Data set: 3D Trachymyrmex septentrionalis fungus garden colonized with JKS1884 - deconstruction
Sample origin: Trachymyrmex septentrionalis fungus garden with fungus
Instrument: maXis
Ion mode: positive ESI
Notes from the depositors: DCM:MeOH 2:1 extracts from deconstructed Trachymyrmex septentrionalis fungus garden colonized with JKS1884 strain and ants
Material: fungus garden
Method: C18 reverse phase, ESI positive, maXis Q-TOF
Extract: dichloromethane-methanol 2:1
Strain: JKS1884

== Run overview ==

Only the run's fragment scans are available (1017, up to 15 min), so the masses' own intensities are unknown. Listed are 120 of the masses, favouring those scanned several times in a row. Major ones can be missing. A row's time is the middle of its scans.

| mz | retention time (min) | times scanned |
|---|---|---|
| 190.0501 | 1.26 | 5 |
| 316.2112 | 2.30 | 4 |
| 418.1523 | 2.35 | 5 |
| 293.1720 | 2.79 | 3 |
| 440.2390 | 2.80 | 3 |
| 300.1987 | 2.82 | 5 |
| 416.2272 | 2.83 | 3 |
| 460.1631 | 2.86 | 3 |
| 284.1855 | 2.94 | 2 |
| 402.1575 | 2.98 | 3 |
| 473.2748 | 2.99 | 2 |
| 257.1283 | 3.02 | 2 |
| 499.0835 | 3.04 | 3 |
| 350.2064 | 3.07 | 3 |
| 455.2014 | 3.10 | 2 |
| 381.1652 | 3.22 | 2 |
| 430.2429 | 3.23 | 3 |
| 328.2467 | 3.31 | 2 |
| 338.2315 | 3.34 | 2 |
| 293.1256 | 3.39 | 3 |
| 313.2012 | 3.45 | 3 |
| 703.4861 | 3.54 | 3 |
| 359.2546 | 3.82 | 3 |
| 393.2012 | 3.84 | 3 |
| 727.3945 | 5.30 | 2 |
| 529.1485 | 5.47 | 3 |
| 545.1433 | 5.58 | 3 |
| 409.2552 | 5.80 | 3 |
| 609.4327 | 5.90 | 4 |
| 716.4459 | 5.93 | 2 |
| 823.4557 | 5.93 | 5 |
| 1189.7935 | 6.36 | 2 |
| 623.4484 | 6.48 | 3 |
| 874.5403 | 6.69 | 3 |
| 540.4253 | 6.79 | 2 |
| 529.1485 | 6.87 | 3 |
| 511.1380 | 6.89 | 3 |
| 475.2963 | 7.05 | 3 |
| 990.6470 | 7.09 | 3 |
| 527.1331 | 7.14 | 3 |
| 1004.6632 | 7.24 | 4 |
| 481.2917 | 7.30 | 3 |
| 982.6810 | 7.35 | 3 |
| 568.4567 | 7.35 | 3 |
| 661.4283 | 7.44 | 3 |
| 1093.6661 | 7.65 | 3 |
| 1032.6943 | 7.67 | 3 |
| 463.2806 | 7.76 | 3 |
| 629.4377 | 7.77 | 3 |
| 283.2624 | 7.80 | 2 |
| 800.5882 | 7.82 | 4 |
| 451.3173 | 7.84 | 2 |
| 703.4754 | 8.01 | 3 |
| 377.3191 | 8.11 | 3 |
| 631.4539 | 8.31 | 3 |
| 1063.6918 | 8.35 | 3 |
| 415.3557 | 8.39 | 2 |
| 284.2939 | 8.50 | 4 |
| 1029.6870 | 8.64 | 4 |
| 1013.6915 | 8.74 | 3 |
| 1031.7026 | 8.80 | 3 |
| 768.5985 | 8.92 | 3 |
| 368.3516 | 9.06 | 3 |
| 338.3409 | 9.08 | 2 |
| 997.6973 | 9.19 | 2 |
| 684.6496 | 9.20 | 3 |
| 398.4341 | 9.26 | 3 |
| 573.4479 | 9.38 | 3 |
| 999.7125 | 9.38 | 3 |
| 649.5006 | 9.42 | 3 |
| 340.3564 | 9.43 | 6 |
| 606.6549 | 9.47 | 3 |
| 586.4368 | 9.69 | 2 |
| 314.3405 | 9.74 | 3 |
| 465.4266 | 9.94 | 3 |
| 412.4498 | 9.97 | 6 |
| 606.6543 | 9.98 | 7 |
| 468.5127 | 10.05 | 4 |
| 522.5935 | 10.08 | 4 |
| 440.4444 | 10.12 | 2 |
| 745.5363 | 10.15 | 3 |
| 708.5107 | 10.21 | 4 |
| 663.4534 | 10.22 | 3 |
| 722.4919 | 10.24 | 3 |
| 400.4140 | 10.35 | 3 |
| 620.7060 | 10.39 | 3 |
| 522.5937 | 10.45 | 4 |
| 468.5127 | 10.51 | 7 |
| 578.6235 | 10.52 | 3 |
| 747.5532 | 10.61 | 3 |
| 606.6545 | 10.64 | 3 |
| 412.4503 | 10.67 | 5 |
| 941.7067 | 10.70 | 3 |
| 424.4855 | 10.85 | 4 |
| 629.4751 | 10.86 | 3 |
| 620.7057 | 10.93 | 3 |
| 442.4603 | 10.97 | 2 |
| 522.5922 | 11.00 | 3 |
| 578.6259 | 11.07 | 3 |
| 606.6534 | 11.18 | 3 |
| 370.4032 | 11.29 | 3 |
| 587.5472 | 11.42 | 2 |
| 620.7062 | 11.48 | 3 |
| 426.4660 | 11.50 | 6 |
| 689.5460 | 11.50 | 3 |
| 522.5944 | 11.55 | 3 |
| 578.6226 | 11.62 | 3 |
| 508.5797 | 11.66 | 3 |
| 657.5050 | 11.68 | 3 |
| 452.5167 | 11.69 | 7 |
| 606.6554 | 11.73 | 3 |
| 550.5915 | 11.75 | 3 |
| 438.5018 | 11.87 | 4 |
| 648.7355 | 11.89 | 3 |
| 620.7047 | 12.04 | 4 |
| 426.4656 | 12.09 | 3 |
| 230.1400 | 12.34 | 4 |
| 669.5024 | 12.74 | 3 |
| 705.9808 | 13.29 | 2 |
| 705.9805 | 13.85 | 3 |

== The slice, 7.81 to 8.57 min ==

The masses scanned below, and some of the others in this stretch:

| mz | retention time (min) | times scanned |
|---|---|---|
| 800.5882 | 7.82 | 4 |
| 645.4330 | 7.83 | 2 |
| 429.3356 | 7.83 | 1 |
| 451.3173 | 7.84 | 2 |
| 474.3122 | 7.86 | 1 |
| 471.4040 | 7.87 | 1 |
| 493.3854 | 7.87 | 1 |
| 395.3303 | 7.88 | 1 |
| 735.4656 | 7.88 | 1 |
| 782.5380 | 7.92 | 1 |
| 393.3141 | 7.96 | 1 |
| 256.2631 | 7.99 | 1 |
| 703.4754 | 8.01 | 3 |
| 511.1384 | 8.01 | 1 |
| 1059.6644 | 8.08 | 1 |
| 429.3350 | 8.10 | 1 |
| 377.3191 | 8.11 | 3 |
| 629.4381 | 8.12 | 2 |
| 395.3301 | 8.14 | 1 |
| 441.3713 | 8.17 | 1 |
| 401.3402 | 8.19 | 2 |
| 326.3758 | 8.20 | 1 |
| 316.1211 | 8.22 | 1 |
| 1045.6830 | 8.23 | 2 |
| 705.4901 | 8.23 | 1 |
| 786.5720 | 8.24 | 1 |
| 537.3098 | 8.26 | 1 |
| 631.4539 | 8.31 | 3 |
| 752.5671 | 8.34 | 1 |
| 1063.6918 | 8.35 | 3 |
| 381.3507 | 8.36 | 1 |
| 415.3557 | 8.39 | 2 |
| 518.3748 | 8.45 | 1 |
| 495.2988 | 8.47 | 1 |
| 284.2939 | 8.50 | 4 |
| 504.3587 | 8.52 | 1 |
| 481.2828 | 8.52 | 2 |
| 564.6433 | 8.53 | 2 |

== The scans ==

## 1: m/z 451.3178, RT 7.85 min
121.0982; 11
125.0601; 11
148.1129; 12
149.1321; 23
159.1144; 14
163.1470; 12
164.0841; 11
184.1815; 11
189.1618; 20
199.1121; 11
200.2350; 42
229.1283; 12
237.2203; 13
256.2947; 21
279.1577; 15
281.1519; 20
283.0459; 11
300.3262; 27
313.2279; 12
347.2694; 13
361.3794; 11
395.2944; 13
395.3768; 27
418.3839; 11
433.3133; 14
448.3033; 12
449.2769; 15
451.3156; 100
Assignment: The ion is C28H44NaO3+. Another ion of the same compound would help confirm this.

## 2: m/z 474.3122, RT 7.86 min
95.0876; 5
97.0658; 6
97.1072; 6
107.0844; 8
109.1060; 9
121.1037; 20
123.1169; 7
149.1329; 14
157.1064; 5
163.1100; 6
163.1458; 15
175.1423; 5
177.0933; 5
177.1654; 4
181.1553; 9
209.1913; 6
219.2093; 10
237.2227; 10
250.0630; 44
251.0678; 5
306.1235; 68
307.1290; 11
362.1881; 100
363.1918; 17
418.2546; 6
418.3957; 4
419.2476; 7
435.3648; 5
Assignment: Best ion formula, uncertain: C28H45NO3P+. A better scan would help confirm this. (p = 0.71).
Ranked candidates for C28H44NO3P [M+H]+:
  CC(C)(C)c1ccc(OP(N)(=O)Oc2ccc(C(C)(C)C)cc2C(C)(C)C)c(C(C)(C)C)c1 (in silico) (0.11)
  something else (0.89)
Assigned peaks:
  362.1881 C20H29NO3P+ (loss of C8H16)
  250.0630 C12H13NO3P+
  149.1329 C11H17+
  123.1169 C9H15+

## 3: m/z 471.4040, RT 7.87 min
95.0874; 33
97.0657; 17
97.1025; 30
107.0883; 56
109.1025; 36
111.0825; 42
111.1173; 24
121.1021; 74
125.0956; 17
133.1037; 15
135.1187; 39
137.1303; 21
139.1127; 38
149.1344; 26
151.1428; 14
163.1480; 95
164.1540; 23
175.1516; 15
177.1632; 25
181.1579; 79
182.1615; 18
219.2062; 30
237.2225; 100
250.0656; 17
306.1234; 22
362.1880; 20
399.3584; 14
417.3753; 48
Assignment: Tentatively 14-(14-hydroxytetradecanoyloxy)tetradecanoic acid, O=C(O)CCCCCCCCCCCCCOC(=O)CCCCCCCCCCCCCO or a related isomer (C28H54O5, [M+H]+). (p = 0.50).
Assigned peaks:
  417.3753 C28H49O2+ (loss of 3 H2O)
  237.2225 C16H29O+
  181.1579 C12H21O+
  177.1632 C13H21+
  163.1480 C12H19+
  139.1127 C9H15O+
  125.0956 C8H13O+
  121.1021 C9H13+
  111.1173 C8H15+
  97.0657 C6H9O+

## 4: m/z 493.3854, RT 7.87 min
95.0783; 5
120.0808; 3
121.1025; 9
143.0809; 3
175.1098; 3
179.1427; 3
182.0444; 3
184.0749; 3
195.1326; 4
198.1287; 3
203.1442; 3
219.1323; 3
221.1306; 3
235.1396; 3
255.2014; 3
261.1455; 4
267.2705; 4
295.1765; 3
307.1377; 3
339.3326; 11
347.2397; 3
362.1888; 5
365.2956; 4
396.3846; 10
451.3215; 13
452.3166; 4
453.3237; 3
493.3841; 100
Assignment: Comes out with scan 3, and together they fit one molecule, C28H54O5, as [M+H]+ there and [M+Na]+ here. Without that clue: Low-mass fragments fit 143.0809 C6H11N2O2+, 120.0808 C8H10N+. Formula: undetermined. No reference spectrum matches.

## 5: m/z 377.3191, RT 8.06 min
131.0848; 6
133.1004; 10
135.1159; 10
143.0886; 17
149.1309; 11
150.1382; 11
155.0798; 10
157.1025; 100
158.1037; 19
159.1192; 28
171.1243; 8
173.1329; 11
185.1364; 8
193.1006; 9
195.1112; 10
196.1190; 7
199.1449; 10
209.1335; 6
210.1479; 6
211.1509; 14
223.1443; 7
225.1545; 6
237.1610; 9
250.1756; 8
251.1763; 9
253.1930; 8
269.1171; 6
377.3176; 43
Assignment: The ion is C28H41+. A better scan would help confirm this.

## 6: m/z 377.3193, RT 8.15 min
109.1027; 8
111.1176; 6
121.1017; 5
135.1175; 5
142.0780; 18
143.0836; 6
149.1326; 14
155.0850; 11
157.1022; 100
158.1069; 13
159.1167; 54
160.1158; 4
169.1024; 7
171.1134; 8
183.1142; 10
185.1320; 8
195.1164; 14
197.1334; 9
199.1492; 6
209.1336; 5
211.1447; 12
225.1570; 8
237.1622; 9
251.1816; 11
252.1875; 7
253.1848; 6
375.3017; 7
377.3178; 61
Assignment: Formula candidates: C28H41+, score 0.76. Assuming C28H41+: peaks explained: 209.1336 C16H17+, 199.1492 C15H19+, 197.1334 C15H17+, 195.1164 C15H15+, 185.1320 C14H17+, 159.1167 C12H15+, 157.1022 C12H13+, 155.0850 C12H11+, 149.1326 C11H17+, 135.1175 C10H15+, 121.1017 C9H13+, 111.1176 C8H15+. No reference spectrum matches.

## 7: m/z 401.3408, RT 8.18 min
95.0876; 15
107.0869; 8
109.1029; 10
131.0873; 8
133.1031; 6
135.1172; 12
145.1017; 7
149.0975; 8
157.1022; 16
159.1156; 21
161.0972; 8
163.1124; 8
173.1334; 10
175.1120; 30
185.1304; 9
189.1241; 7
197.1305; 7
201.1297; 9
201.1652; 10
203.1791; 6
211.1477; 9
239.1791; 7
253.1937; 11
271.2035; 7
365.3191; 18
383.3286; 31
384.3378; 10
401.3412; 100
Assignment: The ion is C27H45O2+. A better scan would help confirm this.

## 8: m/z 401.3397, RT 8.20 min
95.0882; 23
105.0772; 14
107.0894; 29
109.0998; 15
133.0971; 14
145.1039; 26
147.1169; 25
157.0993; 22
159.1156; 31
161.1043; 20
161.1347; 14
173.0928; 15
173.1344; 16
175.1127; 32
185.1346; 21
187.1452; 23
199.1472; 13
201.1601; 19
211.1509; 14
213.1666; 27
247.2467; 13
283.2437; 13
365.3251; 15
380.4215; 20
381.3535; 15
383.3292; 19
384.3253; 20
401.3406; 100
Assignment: The ion is C27H45O2+. Some main peaks are unassigned, so the spectrum may be mixed.

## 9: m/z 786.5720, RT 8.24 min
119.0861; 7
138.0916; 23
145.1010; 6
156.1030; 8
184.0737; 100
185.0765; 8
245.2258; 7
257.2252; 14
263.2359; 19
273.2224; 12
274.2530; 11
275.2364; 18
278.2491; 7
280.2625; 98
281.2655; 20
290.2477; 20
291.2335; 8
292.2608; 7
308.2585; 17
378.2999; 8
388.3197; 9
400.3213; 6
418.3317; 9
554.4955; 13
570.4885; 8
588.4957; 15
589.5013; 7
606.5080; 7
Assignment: Low-mass fragments fit 145.1010 C11H13+, 138.0916 C8H12NO+, 119.0861 C9H11+. Formula: undetermined. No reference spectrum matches.

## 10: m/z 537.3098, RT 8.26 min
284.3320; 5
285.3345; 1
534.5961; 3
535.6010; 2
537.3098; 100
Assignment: Best ion formula, uncertain: C31H47NaO4P+. Another ion of the same compound would help confirm this.

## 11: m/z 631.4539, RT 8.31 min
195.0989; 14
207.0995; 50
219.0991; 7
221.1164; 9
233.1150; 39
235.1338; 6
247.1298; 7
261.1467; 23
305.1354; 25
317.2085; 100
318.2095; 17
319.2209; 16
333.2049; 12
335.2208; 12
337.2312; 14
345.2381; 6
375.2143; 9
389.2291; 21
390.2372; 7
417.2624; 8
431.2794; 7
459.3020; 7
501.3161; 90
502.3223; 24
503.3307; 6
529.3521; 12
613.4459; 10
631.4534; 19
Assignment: Mass differences fit H2O to 613.4459. Formula: undetermined. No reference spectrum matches.

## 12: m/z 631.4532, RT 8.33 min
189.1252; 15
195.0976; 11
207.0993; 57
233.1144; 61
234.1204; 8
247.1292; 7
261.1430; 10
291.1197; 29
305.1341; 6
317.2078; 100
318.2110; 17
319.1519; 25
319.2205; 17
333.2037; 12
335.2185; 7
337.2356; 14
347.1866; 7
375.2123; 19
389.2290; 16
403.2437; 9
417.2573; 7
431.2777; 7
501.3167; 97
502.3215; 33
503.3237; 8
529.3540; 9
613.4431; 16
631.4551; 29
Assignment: Mass differences fit H2O to 613.4431. Formula: undetermined. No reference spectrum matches.

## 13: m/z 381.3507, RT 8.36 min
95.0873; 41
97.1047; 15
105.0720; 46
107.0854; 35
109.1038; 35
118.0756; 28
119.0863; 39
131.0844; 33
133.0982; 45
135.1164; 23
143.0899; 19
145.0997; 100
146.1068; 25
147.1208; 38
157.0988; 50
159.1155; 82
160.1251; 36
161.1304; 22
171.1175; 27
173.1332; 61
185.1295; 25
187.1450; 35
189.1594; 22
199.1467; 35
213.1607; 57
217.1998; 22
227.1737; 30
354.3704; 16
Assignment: Low-mass fragments fit 173.1332 C13H17+, 171.1175 C13H15+, 135.1164 C10H15+, 119.0863 C9H11+, 107.0854 C8H11+. Formula: undetermined. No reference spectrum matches.

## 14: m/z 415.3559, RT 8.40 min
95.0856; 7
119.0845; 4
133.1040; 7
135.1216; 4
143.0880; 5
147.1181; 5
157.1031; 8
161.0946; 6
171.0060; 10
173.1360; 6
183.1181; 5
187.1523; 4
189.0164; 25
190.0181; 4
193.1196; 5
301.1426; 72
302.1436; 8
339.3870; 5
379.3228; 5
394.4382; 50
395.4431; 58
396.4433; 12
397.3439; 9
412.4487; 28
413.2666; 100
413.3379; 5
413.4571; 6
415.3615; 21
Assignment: The ion is C28H47O2+. A better scan would help confirm this. Some main peaks are unassigned, so the spectrum may be mixed.

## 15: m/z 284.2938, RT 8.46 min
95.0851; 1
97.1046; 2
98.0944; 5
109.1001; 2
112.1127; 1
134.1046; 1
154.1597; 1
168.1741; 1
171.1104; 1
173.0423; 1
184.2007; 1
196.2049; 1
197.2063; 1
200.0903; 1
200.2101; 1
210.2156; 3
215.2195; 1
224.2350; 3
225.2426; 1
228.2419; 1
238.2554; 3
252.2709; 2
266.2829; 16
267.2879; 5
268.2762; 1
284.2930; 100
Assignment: Mass differences fit H2O to 266.2829. Low-mass fragments fit 168.1741 C11H22N+, 154.1597 C10H20N+. Formula: undetermined. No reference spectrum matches.

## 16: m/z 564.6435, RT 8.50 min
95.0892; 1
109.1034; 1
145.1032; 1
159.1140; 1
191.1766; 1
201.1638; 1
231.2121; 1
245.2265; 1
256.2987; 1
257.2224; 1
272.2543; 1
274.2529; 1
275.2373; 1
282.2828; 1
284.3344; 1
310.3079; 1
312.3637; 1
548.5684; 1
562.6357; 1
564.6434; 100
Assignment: Best ion formula, uncertain: C39H82N+.

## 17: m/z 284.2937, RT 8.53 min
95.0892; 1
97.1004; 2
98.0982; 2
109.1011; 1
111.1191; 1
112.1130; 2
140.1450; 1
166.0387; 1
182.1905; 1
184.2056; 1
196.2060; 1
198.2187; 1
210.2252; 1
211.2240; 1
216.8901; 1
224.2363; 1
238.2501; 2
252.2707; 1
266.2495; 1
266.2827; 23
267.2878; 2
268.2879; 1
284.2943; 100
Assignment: Best ion formula, uncertain: C18H38NO+. A better scan would help confirm this.

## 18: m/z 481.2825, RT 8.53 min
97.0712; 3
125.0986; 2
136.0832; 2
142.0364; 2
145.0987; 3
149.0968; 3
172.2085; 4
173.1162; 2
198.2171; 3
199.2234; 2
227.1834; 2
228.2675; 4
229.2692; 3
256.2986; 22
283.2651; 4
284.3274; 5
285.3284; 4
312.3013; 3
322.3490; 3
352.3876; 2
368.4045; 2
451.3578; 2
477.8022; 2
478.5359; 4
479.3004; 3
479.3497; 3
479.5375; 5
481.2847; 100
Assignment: The ion is C28H43NaO3P+. Another ion of the same compound would help confirm this.

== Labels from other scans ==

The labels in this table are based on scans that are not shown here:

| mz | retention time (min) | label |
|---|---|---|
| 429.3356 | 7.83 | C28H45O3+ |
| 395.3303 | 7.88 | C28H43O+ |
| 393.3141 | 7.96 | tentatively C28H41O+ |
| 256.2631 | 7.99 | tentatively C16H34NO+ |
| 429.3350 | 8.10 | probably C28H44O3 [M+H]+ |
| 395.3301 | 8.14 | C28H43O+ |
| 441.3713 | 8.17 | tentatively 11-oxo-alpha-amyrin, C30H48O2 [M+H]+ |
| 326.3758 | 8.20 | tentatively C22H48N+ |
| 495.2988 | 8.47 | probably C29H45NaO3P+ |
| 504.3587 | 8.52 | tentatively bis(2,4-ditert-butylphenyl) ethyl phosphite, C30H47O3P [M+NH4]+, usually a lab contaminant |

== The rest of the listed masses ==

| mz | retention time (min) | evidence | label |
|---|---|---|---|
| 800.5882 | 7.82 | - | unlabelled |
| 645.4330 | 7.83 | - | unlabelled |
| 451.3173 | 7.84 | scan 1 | probably C28H44NaO3+ |
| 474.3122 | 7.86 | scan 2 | tentatively C28H45NO3P+ |
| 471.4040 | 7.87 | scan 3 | tentatively 14-(14-hydroxytetradecanoyloxy)tetradecanoic acid or an isomer, C28H54O5 [M+H]+ |
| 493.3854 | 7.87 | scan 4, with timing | probably [M+Na]+ of the molecule that gives 471.4040 (C28H54O5) |
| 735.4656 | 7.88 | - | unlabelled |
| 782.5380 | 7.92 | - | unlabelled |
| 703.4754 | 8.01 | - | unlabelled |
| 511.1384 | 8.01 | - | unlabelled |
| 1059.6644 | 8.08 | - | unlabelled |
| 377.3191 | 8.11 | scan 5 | probably C28H41+ |
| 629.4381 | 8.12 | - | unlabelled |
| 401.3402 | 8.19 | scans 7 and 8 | probably C27H45O2+ |
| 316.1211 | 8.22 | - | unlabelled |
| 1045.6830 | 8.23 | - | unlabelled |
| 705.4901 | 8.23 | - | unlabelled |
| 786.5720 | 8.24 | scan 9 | unlabelled |
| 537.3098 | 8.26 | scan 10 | tentatively C31H47NaO4P+ |
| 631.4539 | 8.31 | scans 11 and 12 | unlabelled |
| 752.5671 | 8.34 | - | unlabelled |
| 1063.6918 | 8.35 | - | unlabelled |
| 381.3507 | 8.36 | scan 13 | unlabelled |
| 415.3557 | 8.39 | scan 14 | probably C28H47O2+ (the spectrum may be mixed) |
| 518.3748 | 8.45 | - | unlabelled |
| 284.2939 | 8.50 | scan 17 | tentatively C18H38NO+ |
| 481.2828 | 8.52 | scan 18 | probably C28H43NaO3P+ |
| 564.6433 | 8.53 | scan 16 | tentatively C39H82N+ |

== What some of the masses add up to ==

- At 7.87 min, 2 masses probably come from one molecule, tentatively 14-(14-hydroxytetradecanoyloxy)tetradecanoic acid or an isomer (C28H54O5): 471.4040 [M+H]+ and 493.3854 [M+Na]+.